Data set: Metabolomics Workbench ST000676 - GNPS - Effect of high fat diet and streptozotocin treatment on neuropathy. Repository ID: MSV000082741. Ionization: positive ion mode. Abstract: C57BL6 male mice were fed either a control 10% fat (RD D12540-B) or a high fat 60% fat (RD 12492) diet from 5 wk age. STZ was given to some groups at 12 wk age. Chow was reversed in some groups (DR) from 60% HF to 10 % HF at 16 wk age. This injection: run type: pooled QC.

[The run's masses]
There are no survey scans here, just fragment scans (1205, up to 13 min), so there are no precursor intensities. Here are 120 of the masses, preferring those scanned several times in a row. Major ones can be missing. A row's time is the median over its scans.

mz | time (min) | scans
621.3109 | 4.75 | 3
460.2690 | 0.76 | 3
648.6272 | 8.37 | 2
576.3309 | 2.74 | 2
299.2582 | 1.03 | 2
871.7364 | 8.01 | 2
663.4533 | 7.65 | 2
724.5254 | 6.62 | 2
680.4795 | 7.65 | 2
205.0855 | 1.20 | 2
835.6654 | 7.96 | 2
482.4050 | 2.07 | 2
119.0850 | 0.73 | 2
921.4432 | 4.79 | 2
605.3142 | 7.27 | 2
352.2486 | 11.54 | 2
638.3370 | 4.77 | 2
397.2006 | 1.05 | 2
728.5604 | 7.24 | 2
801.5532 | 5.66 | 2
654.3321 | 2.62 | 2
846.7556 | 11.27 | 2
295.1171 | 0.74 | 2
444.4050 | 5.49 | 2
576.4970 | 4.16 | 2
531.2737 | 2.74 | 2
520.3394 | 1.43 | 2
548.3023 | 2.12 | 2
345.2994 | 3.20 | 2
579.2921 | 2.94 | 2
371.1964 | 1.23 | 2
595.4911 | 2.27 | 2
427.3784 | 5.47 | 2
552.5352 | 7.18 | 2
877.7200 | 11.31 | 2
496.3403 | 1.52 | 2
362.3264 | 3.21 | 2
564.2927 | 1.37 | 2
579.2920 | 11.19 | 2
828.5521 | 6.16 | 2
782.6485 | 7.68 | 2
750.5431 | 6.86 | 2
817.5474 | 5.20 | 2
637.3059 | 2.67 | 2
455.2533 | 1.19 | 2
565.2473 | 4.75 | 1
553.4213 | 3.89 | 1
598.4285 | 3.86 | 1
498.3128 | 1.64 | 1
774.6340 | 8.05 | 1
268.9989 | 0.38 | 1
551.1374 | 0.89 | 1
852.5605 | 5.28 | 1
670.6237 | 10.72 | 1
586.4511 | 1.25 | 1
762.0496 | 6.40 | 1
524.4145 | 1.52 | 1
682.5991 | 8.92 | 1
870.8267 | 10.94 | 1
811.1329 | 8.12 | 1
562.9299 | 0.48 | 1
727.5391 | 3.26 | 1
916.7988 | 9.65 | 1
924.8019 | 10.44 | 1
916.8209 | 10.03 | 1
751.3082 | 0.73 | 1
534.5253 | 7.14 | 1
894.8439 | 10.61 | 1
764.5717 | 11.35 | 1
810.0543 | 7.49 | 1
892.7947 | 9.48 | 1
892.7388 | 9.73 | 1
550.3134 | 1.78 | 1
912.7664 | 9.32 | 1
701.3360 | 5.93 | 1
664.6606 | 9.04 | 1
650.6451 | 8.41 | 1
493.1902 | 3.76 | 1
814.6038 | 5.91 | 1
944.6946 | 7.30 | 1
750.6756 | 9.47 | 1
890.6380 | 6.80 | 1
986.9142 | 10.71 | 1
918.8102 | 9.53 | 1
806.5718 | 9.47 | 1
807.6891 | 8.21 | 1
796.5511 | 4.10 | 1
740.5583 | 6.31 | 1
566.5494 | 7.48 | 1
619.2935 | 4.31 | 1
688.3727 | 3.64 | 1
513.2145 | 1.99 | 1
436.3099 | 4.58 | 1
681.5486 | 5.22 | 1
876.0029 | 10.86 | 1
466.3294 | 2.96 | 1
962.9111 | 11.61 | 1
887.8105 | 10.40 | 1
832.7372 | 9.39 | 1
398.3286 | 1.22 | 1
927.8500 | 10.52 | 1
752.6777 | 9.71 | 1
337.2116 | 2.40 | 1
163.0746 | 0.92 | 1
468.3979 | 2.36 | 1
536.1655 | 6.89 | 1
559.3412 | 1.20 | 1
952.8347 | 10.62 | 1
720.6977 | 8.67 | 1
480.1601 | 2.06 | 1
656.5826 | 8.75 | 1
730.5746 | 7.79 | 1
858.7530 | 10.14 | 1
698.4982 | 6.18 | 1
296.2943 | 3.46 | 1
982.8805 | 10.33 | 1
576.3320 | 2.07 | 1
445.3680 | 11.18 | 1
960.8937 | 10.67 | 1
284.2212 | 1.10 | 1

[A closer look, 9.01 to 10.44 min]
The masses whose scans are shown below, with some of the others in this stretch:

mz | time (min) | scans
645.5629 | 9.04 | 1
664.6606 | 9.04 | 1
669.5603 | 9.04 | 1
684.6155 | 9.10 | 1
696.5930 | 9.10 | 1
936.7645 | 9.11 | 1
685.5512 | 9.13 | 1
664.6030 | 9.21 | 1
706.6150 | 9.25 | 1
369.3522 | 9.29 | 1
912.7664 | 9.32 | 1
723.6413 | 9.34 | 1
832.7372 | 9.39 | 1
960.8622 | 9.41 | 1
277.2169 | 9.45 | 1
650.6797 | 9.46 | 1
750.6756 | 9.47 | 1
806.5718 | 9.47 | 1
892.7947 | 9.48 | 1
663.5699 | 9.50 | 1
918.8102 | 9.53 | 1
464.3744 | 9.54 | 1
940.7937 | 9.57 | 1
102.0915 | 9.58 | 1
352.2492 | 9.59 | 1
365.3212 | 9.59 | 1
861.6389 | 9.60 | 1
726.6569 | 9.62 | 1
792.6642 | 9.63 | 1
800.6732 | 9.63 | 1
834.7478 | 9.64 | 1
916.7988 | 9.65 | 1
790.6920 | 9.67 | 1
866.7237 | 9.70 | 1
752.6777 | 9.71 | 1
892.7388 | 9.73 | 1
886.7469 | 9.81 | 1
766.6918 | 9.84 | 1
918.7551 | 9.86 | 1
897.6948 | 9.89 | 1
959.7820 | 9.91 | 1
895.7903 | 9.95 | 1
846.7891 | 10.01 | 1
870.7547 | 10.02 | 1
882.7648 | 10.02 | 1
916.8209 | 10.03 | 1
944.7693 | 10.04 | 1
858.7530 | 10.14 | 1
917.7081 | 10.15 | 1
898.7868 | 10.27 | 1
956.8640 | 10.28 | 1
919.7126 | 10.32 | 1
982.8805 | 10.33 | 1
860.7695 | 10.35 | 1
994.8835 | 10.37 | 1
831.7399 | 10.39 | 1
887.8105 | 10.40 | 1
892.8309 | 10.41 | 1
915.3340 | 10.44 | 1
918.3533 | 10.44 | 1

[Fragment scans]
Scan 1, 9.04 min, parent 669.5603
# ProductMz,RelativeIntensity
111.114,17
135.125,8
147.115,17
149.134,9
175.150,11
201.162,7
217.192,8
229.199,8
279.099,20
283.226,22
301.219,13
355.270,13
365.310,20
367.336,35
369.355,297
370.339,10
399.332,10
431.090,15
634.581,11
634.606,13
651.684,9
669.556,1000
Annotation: Tentative composition C47H73O2+. A better scan would help confirm this.

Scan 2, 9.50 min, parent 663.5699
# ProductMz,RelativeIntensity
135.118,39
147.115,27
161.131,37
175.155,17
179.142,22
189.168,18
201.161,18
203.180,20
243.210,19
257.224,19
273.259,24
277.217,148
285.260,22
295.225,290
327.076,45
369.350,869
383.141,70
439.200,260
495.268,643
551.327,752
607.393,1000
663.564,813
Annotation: Ion C45H75O3+, likely [M+H]+ of C45H74O3; structure open.

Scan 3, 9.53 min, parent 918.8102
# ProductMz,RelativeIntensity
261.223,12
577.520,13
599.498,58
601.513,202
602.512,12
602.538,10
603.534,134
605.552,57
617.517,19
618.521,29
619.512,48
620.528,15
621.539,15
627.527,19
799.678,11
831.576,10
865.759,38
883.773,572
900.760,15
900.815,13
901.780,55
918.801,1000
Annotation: Mass differences fit H2O + NH3 to 883.773. No formula scored well. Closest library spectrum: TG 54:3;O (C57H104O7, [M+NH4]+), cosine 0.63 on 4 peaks; too weak to name it.

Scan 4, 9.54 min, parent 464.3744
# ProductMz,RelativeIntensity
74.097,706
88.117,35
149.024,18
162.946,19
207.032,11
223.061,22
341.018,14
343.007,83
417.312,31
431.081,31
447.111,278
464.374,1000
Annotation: The ion is C28H50NO4+. A better scan would help confirm this.
Fragment ions: 74.097: C4H12N+ | 464.374: C28H50NO4+ precursor

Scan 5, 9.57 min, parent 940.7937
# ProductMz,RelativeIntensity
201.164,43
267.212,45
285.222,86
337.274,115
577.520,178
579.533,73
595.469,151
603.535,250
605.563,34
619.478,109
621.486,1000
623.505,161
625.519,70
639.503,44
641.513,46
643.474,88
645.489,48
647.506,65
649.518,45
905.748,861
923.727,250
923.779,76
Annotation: Tentative composition C59H106NO7+. A better scan would help confirm this.

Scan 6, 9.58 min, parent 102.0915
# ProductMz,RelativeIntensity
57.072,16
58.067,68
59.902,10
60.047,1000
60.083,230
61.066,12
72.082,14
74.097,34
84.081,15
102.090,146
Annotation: Tentative composition C5H12NO+. Much of the strong signal is not assigned to this ion.

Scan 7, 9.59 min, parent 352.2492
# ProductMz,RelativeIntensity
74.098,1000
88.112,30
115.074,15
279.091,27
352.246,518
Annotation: The ion is C20H34NO4+. A better scan would help confirm this.

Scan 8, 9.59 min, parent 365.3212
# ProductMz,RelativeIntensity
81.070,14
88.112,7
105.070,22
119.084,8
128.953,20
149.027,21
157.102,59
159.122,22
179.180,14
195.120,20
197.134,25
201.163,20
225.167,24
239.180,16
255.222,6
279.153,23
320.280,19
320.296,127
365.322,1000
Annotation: Tentative composition C27H41+. The call may need more than this one scan.

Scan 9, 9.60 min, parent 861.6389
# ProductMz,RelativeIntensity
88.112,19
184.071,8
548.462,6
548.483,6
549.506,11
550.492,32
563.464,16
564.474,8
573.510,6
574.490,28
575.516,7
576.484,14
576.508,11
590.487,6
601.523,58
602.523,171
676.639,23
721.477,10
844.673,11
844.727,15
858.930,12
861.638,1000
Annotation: Tentative composition C53H90KO6+.
Fragment ions: 563.464: C35H63O5+ | 602.523: C39H70O4+• | 721.477: C43H70KO6+ loss of C10H20 | 861.638: C53H90KO6+ precursor

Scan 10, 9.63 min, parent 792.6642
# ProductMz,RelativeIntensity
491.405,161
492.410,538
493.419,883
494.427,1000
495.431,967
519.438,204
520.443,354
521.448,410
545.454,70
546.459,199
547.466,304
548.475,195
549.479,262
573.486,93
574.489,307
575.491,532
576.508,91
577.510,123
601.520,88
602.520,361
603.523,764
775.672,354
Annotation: Tentative composition C46H91NNaO7+. This ion alone may not settle the call.

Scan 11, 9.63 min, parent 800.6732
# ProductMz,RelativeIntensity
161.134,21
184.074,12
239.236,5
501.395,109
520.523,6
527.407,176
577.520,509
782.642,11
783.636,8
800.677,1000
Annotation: Tentative composition C50H90NO6+.
Fragment ions: 501.395: C32H53O4+ | 527.407: C34H55O4+ | 577.520: C37H69O4+ | 800.677: C50H90NO6+ precursor

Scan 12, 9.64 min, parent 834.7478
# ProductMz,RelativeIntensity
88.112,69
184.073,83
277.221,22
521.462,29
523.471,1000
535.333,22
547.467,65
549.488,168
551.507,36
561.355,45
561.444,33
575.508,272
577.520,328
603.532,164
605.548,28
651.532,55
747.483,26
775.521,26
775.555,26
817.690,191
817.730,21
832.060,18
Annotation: Tentative composition C52H100NO6+.
Fragment ions: 523.471: C33H63O4+ | 549.488: C35H65O4+ | 577.520: C37H69O4+ | 603.532: C39H71O4+

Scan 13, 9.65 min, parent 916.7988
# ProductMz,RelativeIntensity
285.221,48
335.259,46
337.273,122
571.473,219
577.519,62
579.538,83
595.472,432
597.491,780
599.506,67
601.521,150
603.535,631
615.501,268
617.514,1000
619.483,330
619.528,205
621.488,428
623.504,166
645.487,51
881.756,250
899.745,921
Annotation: The ion is C57H106NO7+.

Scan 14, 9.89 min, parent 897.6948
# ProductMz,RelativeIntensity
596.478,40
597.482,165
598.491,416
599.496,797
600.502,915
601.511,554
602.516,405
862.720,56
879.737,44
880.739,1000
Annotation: Tentative composition C57H94NaO6+. This ion alone may not settle the call.

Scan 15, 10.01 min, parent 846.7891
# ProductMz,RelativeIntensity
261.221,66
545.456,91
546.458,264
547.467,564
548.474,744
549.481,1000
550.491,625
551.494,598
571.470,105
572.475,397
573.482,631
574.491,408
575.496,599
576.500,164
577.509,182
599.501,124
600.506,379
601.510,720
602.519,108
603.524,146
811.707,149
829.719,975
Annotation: Tentative composition C54H104NO5+. This ion alone may not settle the call.

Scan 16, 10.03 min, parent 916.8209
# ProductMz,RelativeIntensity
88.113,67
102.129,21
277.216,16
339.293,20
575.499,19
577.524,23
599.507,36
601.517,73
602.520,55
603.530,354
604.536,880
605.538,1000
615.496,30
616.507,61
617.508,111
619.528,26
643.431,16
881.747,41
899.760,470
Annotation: Tentative composition C58H108NO6+. What was isolated is the M+2 isotope of that ion.

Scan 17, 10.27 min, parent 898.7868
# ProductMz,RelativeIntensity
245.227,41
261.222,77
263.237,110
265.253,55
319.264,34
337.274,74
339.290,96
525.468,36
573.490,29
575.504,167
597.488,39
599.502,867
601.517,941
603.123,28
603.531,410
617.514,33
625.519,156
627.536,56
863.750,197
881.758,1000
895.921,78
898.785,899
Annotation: [M+NH4]+ of TG 54:5, C57H100O6 (rule-based lipid annotation).
Fragment ions: 245.227: C18H29+ | 261.222: C18H29O+ | 263.237: C18H31O+ | 265.253: C18H33O+ | 337.274: C21H37O3+ | 339.290: C21H39O3+ | 575.504: C37H67O4+ | 599.502: C39H67O4+ | 601.517: C39H69O4+ | 603.531: C39H71O4+ | 625.519: C41H69O4+ | 627.536: C41H71O4+ | 863.750: C57H99O5+ loss of H2O + NH3 | 881.758: C57H101O6+ loss of NH3 | 898.785: C57H104NO6+ precursor

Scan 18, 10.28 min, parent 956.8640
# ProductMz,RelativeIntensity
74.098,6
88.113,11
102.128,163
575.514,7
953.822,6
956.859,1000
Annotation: Tentative composition C61H114NO6+. A better scan would help confirm this.

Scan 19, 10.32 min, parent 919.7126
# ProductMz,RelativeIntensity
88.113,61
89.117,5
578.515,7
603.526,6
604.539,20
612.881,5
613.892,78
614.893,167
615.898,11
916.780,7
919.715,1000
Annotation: Elutes with scan 17, and the two masses fit one molecule, C57H100O6, as [M+NH4]+ there and [M+K]+ here. That would make the ion C57H100KO6+.

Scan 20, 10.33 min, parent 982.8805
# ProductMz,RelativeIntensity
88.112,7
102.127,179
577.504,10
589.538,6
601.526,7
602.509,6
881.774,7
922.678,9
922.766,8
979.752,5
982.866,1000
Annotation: Tentative composition C63H116NO6+.

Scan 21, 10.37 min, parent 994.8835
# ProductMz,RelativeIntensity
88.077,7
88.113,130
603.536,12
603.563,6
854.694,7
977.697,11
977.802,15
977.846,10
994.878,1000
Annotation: Tentative composition C64H116NO6+.
Fragment ions: 977.846: C64H113O6+ loss of NH3 | 994.878: C64H116NO6+ precursor

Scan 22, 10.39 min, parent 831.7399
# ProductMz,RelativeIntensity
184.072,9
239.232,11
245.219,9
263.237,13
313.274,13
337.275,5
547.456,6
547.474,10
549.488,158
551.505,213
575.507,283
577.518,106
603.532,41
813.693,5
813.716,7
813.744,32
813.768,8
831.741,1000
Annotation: The ion is C53H99O6+. Likely class: Glycerolipids.
Fragment ions: 263.237: C18H31O+ | 313.274: C19H37O3+ | 549.488: C35H65O4+ | 551.505: C35H67O4+ | 577.518: C37H69O4+ | 603.532: C39H71O4+ | 831.741: C53H99O6+ precursor

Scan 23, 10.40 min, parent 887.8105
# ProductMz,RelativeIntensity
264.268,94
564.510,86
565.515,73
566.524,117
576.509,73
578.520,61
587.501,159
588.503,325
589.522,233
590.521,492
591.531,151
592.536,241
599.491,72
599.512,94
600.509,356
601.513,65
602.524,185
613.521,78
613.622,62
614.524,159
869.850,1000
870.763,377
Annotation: Tentative composition C57H107O6+. This ion alone may not settle the call.

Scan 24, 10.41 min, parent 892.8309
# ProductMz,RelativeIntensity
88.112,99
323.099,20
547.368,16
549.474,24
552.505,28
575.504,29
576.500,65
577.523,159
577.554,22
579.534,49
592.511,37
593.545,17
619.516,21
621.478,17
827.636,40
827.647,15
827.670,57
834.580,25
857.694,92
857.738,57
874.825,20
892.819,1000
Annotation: Tentative composition C56H110NO6+.

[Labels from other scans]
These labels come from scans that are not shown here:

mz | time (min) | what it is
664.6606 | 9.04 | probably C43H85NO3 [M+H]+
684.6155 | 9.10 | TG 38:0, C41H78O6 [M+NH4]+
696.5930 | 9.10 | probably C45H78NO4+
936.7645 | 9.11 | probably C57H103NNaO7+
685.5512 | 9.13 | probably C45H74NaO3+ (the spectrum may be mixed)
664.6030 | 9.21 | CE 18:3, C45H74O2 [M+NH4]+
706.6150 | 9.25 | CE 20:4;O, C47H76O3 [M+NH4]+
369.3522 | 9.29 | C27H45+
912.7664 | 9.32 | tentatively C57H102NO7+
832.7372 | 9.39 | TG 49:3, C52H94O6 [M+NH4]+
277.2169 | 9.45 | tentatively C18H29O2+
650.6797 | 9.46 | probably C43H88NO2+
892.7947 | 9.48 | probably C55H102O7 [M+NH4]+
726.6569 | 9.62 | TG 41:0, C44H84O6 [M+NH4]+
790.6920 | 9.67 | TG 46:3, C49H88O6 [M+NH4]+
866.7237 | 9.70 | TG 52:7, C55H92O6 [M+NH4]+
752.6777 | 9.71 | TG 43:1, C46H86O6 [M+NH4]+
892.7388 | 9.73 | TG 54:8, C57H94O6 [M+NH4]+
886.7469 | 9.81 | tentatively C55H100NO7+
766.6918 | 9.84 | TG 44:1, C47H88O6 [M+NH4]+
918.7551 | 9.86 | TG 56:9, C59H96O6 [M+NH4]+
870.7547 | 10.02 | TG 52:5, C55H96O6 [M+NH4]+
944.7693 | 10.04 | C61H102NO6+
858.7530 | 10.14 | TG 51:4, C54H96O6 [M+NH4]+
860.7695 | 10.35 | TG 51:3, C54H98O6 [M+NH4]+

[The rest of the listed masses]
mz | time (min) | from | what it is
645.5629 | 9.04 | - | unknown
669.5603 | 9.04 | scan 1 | tentatively C47H73O2+
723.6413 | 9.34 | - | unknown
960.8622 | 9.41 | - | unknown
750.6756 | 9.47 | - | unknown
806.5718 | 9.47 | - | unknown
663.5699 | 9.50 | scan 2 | probably C45H74O3 [M+H]+
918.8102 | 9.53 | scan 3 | unknown
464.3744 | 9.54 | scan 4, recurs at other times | probably C28H50NO4+ (perhaps background, or a peak's tail)
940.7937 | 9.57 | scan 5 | tentatively C59H106NO7+
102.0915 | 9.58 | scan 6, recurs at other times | tentatively C5H12NO+ (the spectrum may be mixed) (perhaps background, or a peak's tail)
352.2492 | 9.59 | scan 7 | probably C20H34NO4+
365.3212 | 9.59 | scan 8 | tentatively C27H41+
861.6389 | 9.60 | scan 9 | tentatively C53H90KO6+
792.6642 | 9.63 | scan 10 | tentatively C46H91NNaO7+
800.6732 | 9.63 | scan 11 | tentatively C50H90NO6+
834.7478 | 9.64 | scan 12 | tentatively C52H100NO6+
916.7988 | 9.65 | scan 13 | probably C57H106NO7+
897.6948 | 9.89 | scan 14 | tentatively C57H94NaO6+
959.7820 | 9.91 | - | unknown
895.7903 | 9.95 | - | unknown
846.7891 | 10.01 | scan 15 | tentatively C54H104NO5+
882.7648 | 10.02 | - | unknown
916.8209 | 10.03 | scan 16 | perhaps an isotope peak of C58H108NO6+
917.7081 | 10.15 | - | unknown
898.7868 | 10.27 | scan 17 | TG 54:5, C57H100O6 [M+NH4]+
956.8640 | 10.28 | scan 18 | tentatively C61H114NO6+
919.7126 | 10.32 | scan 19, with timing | probably [M+K]+ of the molecule that gives 898.7868 (TG 54:5)
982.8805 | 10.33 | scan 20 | tentatively C63H116NO6+
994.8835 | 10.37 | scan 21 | tentatively C64H116NO6+
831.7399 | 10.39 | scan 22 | C53H99O6+
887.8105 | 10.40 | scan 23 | tentatively C57H107O6+
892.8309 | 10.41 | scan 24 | tentatively C56H110NO6+
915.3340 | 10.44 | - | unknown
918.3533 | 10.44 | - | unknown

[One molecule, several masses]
- At 10.27 min, 2 masses probably come from one molecule, TG 54:5 (C57H100O6): 898.7868 [M+NH4]+ and 919.7126 [M+K]+.